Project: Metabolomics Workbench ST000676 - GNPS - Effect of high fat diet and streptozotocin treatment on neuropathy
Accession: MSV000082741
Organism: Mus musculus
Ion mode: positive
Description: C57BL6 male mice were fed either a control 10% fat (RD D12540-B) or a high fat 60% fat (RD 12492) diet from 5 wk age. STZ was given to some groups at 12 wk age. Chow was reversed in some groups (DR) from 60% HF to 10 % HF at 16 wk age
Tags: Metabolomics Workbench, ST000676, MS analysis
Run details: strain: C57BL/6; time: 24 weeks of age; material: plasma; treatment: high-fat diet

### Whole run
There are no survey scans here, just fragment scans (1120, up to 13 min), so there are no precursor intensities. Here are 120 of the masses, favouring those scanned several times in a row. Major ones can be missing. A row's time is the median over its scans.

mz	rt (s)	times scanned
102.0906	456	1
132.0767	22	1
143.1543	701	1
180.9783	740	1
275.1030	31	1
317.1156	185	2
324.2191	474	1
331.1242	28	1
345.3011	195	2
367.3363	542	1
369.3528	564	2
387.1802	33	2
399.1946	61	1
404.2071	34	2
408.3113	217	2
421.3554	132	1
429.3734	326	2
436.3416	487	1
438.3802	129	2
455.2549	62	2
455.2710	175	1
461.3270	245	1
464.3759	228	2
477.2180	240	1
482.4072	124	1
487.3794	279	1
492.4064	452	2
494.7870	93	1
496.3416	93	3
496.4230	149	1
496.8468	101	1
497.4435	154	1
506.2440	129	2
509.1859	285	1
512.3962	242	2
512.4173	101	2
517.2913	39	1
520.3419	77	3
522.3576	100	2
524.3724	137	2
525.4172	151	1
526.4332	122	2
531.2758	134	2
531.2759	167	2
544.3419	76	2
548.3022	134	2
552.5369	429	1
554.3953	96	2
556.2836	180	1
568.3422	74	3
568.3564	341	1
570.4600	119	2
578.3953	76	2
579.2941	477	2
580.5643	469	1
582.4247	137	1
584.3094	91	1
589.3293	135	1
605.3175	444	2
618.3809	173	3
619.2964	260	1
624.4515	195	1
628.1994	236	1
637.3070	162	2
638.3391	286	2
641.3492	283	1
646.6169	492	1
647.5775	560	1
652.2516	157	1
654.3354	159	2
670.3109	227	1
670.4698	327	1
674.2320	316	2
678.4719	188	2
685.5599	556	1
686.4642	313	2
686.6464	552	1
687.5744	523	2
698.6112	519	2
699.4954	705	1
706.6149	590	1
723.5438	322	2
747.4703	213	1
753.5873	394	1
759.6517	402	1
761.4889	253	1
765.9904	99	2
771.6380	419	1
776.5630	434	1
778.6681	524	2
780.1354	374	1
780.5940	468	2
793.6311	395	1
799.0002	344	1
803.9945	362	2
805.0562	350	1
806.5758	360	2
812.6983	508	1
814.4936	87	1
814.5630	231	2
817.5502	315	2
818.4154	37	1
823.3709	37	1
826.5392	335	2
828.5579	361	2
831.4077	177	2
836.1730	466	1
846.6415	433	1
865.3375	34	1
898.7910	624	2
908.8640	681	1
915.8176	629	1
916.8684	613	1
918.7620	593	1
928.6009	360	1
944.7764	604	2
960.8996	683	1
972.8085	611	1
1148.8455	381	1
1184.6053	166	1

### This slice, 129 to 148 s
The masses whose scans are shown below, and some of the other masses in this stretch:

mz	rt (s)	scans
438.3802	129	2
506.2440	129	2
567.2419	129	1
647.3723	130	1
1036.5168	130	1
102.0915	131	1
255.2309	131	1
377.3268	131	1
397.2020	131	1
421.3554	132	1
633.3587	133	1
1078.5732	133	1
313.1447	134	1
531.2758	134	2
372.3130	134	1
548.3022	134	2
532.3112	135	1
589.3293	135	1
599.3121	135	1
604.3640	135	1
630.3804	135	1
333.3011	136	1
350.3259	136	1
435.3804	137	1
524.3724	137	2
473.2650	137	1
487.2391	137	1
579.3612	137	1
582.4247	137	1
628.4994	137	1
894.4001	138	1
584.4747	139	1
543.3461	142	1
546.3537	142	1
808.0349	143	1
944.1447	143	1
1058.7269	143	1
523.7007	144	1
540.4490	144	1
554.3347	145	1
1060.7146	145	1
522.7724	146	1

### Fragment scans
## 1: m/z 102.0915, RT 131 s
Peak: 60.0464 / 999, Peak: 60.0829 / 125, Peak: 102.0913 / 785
Tentative composition C5H12NO+.

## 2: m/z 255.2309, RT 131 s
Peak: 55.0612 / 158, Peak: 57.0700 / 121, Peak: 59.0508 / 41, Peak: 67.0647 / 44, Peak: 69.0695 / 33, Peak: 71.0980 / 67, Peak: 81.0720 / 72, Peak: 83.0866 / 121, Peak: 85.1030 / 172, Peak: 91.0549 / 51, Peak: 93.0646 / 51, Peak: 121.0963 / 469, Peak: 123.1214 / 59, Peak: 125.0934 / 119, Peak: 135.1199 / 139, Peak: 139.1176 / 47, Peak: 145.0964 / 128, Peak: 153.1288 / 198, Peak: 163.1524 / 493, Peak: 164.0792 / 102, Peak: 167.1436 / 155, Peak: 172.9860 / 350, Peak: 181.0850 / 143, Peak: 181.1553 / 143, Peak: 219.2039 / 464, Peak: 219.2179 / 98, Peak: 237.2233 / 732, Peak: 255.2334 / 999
Ion C16H31O2+, likely [M+H]+ of C16H30O2; structure open.

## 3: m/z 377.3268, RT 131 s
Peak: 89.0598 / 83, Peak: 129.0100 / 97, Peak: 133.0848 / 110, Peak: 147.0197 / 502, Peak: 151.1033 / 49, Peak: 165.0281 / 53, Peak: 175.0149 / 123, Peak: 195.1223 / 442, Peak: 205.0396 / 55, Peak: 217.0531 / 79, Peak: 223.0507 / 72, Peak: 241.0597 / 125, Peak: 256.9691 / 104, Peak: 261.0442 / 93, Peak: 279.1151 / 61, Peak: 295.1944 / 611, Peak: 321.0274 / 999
Tentative composition C21H45O5+.

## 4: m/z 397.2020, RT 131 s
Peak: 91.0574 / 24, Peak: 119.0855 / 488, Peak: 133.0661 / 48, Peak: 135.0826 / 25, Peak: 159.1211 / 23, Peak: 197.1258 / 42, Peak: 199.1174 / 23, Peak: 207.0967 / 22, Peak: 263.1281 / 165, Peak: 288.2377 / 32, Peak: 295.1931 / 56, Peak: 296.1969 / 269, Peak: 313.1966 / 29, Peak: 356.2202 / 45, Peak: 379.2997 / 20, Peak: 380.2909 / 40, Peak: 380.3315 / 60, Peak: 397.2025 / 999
Tentative composition C24H29O5+.
Assigned peaks: 119.0855: C9H11+ | 133.0661: C9H9O+ | 263.1281: C15H19O4+ | 397.2025: C24H29O5+ (precursor)
Possible structures for C24H30O6 [M+H-H2O]+ (probability): Dimethyldibenzylidene sorbitol, Cc1ccc(C2OC3COC(c4ccc(C)c(C)c4)OC3C(C(O)CO)O2)cc1C (17%) | not listed (83%)

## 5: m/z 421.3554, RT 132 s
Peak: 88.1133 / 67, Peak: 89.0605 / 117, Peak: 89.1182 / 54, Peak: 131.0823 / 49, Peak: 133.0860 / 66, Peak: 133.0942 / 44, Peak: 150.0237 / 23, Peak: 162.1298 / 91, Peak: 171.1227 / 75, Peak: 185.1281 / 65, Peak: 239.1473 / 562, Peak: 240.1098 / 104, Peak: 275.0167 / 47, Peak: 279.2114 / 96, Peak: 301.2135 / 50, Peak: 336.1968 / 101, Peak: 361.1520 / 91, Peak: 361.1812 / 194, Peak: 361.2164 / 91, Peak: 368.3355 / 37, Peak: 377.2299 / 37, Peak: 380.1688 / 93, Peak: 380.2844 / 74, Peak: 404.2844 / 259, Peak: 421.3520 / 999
Tentative composition C23H49O6+. This scan alone may not settle the call.

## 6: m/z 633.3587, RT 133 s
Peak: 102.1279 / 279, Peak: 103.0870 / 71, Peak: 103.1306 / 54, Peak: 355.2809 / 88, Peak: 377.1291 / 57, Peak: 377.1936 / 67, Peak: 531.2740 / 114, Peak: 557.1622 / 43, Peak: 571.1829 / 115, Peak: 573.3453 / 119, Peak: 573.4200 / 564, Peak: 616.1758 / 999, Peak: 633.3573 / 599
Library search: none. No formula scored well. Low-mass fragments fit 103.0870 C4H11N2O+, 102.1279 C6H16N+.

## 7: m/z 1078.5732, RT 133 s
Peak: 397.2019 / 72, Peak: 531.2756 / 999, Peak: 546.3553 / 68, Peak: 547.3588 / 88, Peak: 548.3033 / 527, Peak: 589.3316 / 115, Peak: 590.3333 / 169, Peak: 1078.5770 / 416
Tentative composition C66H80NO12+. Another ion of the same compound would help confirm this. Much of the strong signal is not assigned to this ion.

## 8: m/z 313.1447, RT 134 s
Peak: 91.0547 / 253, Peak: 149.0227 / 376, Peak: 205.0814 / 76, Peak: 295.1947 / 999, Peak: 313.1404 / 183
Composition C19H21O4+; not identified further. This scan alone may not settle the call. Much of the strong signal is not assigned to this ion.

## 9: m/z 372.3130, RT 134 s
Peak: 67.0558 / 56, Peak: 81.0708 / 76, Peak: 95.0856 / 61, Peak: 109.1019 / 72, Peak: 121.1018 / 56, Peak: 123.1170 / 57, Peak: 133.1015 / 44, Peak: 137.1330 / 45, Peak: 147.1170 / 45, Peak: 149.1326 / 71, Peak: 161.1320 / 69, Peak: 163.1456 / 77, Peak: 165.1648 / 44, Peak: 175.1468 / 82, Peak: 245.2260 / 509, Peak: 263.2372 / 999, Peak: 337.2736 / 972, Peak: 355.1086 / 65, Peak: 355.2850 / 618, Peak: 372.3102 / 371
Composition C21H42NO4+; not identified further. Class: Fatty Acyls.
Assigned peaks: 81.0708: C6H9+ | 95.0856: C7H11+ | 109.1019: C8H13+ | 121.1018: C9H13+ | 123.1170: C9H15+ | 133.1015: C10H13+ | 137.1330: C10H17+ | 147.1170: C11H15+ | 149.1326: C11H17+ | 161.1320: C12H17+ | 165.1648: C12H21+ | 175.1468: C13H19+ | 245.2260: C18H29+ | 263.2372: C18H31O+ | 337.2736: C21H37O3+ | 355.2850: C21H39O4+ | 372.3102: C21H42NO4+ (precursor)

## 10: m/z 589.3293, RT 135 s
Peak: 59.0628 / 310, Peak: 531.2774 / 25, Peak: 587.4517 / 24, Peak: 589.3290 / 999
Tentative composition C35H45N2O6+. Another ion of the same compound would help confirm this.

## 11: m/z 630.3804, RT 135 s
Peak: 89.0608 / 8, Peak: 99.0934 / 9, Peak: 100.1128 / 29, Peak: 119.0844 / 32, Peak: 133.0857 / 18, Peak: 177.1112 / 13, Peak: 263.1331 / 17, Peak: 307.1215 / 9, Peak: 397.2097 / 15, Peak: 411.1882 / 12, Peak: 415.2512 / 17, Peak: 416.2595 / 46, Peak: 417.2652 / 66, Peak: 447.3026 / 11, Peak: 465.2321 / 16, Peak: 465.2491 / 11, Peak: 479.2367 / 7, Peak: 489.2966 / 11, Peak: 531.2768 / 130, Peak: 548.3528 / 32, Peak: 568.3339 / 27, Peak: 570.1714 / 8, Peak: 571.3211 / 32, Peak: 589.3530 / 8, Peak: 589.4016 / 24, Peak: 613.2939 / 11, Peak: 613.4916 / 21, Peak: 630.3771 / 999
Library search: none. No formula scored well. Low-mass fragments fit 100.1128 C6H14N+, 89.0608 C4H9O2+.

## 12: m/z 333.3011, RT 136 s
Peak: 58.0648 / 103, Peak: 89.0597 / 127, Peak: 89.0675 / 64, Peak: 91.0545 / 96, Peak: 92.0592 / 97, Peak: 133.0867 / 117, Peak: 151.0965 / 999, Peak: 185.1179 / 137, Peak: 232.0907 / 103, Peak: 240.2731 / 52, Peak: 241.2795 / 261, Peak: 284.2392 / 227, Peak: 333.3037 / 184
Ion C19H41O4+, likely [M+H]+ of C19H40O4; structure open. Class: Organooxygen compounds. This scan alone may not settle the call.
Assigned peaks: 91.0545: C7H7+ | 151.0965: C6H15O4+ | 333.3037: C19H41O4+ (precursor)
Possible structures for C19H40O4 [M+H]+ (probability): 2-[2-(2-tridecoxyethoxy)ethoxy]ethanol, CCCCCCCCCCCCCOCCOCCOCCO (43%) | 2-[2-[2-(11-methyldodecoxy)ethoxy]ethoxy]ethanol, CC(C)CCCCCCCCCCOCCOCCOCCO (3%) | 2-[2-(2-tridecan-2-yloxyethoxy)ethoxy]ethanol, CCCCCCCCCCCC(C)OCCOCCOCCO (3%) | not listed (51%)

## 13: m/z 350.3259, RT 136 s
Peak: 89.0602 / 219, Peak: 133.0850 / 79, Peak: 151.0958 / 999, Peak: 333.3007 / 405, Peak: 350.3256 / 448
Comes out with scan 12, and the two masses fit one molecule, C19H40O4, as [M+H]+ there and [M+NH4]+ here. Likely 2-[2-(2-tridecoxyethoxy)ethoxy]ethanol, CCCCCCCCCCCCCOCCOCCOCCO or a close isomer (C19H40O4, [M+NH4]+). Class: Organooxygen compounds.
Assigned peaks: 151.0958: C6H15O4+ | 333.3007: C19H41O4+ | 350.3256: C19H44NO4+ (precursor)

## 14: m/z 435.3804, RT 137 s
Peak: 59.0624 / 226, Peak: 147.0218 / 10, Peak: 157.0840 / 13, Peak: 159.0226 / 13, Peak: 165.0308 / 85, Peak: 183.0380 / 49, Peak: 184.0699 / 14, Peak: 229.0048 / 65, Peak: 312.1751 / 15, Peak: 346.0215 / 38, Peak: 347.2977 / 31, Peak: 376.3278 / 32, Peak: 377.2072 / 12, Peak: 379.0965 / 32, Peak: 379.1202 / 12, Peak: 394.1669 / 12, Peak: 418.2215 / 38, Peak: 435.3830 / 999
Tentative composition C23H51N2O5+. Another ion of the same compound would help confirm this.

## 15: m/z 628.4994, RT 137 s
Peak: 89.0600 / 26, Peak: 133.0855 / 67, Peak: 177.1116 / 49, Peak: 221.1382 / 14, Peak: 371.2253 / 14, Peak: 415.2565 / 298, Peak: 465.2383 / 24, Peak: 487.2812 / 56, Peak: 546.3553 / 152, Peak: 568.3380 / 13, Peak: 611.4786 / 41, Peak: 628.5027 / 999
Ion C32H70NO10+, likely [M+NH4]+ of C32H66O10; structure open.
Assigned peaks: 89.0600: C4H9O2+ | 133.0855: C6H13O3+ | 177.1116: C8H17O4+ | 221.1382: C10H21O5+ | 371.2253: C16H35O9+ | 415.2565: C18H39O10+ | 611.4786: C32H67O10+
Possible structures for C32H66O10 [M+NH4]+ (probability): CCCCCCCCCCCCCCOCCOCCOCCOCCOCCOCCOCCOCCOCCO (44%) | CCCCCCCCCCCCC(C)OCCOCCOCCOCCOCCOCCOCCOCCOCCO (in silico) (3%) | not listed (53%)

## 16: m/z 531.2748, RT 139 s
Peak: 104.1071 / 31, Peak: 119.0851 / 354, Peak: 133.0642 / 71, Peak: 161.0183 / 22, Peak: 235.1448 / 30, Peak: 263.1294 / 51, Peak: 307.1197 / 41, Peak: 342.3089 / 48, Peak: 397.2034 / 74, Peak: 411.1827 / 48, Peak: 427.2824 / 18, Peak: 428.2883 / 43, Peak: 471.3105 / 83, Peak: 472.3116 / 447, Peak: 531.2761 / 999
Tentative composition C33H39O6+. Another ion of the same compound would help confirm this.
Assigned peaks: 119.0851: C9H11+ | 133.0642: C9H9O+ | 263.1294: C15H19O4+ | 307.1197: C16H19O6+ | 397.2034: C24H29O5+ | 411.1827: C24H27O6+ | 531.2761: C33H39O6+ (precursor)

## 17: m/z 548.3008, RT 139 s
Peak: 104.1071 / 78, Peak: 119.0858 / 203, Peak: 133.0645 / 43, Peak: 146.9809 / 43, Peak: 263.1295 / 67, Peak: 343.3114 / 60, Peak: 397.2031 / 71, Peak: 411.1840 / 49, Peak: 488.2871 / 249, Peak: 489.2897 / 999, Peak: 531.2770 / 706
Tentative composition C33H42NO6+. This scan alone may not settle the call.
Assigned peaks: 119.0858: C9H11+ | 133.0645: C9H9O+ | 263.1295: C15H19O4+ | 397.2031: C24H29O5+ | 411.1840: C24H27O6+ | 531.2770: C33H39O6+

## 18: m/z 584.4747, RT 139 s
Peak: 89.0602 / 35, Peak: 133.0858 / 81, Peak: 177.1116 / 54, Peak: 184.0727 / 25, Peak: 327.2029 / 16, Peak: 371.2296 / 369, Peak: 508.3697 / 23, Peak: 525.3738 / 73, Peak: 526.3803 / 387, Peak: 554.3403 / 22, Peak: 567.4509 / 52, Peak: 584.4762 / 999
Composition C30H66NO9+; not identified further. Class: Organooxygen compounds.
Assigned peaks: 89.0602: C4H9O2+ | 133.0858: C6H13O3+ | 177.1116: C8H17O4+ | 327.2029: C14H31O8+ | 371.2296: C16H35O9+ | 567.4509: C30H63O9+ | 584.4762: C30H66NO9+ (precursor)

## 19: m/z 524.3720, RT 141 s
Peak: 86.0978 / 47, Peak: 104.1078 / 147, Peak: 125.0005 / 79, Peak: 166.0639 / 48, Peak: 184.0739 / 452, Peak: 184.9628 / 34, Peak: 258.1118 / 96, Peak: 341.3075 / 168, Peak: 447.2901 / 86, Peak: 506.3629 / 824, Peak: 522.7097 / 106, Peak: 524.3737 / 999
lysophosphatidylcholine; LPC 18:0; C26H54NO7P; [M+H]+.
Assigned peaks: 86.0978: C5H12N+ | 104.1078: C5H14NO+ | 125.0005: C2H6O4P+ | 184.0739: C5H15NO4P+ | 447.2901: C23H44O6P+ | 506.3629: C26H53NO6P+ | 524.3737: C26H55NO7P+ (precursor)

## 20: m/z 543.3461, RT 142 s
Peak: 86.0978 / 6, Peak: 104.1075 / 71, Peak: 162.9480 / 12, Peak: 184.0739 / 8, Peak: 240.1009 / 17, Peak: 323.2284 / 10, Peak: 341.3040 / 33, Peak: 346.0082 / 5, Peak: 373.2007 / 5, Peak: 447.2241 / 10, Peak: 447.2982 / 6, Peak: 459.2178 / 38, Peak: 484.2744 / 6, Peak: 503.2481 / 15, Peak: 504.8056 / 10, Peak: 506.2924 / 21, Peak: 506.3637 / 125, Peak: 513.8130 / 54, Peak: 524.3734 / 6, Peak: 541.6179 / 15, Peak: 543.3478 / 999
Tentative composition C27H53NaO7P+. Another ion of the same compound would help confirm this.

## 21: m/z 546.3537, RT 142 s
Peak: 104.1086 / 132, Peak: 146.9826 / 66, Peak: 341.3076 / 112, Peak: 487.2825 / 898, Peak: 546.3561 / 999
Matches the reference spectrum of LPC 18:0: C26H54NO7P, ion [M+Na]+.
Assigned peaks: 146.9826: C2H5NaO4P+ | 487.2825: C23H45NaO7P+ | 546.3561: C26H54NNaO7P+ (precursor)

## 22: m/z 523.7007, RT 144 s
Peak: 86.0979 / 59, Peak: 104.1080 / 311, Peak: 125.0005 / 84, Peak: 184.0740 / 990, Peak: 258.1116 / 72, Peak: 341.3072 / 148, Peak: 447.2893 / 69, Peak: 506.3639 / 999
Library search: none. No formula scored well. Low-mass fragments fit 104.1080 C5H14NO+, 86.0979 C5H12N+. Possible markers: 104.1080 (choline).

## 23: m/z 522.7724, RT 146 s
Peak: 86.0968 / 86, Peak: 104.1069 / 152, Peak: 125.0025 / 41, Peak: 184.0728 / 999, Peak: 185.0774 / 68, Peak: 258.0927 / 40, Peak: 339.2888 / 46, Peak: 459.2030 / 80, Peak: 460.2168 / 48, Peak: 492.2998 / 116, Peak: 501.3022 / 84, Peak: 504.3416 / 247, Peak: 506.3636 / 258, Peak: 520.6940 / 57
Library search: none. No formula scored well. Low-mass fragments fit 104.1069 C5H14NO+, 86.0968 C5H12N+. Possible markers: 104.1069 (choline).

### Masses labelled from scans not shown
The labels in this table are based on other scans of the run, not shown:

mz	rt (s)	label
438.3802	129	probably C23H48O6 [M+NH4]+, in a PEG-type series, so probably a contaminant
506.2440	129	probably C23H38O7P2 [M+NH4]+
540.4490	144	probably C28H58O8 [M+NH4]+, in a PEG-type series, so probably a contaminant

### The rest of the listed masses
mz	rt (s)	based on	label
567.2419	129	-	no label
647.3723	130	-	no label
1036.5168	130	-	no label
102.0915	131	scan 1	tentatively C5H12NO+
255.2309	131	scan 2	probably C16H30O2 [M+H]+
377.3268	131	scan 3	tentatively C21H45O5+
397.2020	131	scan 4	tentatively C24H29O5+
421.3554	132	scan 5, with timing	probably [M+H]+ of the molecule that gives 438.3802 (C23H48O6), in a PEG-type series, so probably a contaminant
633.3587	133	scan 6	no label
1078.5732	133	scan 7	tentatively C66H80NO12+ (the spectrum may be mixed)
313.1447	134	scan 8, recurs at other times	probably C19H21O4+ (the spectrum may be mixed) (perhaps background, or a peak's tail)
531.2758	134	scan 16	tentatively C33H39O6+
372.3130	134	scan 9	C21H42NO4+
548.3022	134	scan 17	tentatively C33H42NO6+
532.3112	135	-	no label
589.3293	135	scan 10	tentatively C35H45N2O6+
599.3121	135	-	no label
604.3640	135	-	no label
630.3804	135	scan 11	no label
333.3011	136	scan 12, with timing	probably [M+H]+ of the molecule that gives 350.3259 (likely 2-[2-(2-tridecoxyethoxy)ethoxy]ethanol or an isomer), usually a lab contaminant
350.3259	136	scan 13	likely 2-[2-(2-tridecoxyethoxy)ethoxy]ethanol or an isomer, C19H40O4 [M+NH4]+, usually a lab contaminant
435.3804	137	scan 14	tentatively C23H51N2O5+
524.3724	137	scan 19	LPC 18:0, C26H54NO7P [M+H]+
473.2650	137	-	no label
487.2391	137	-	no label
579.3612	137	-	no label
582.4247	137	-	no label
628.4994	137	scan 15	probably C32H66O10 [M+NH4]+, in a PEG-type series, so probably a contaminant
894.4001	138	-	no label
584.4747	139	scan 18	C30H66NO9+, in a PEG-type series, so probably a contaminant
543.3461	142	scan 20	tentatively C27H53NaO7P+
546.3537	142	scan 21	putatively LPC 18:0, C26H54NO7P [M+Na]+
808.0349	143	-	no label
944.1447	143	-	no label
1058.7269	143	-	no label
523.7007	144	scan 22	no label
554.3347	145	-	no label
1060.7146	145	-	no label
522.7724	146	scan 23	no label

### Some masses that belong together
- At 129 s, 2 masses probably come from one molecule, C23H48O6, in a PEG-type series, so probably a contaminant: 438.3802 [M+NH4]+ and 421.3554 [M+H]+.
- At 136 s, 2 masses probably come from one molecule, likely 2-[2-(2-tridecoxyethoxy)ethoxy]ethanol or an isomer (C19H40O4), usually a lab contaminant: 350.3259 [M+NH4]+ and 333.3011 [M+H]+.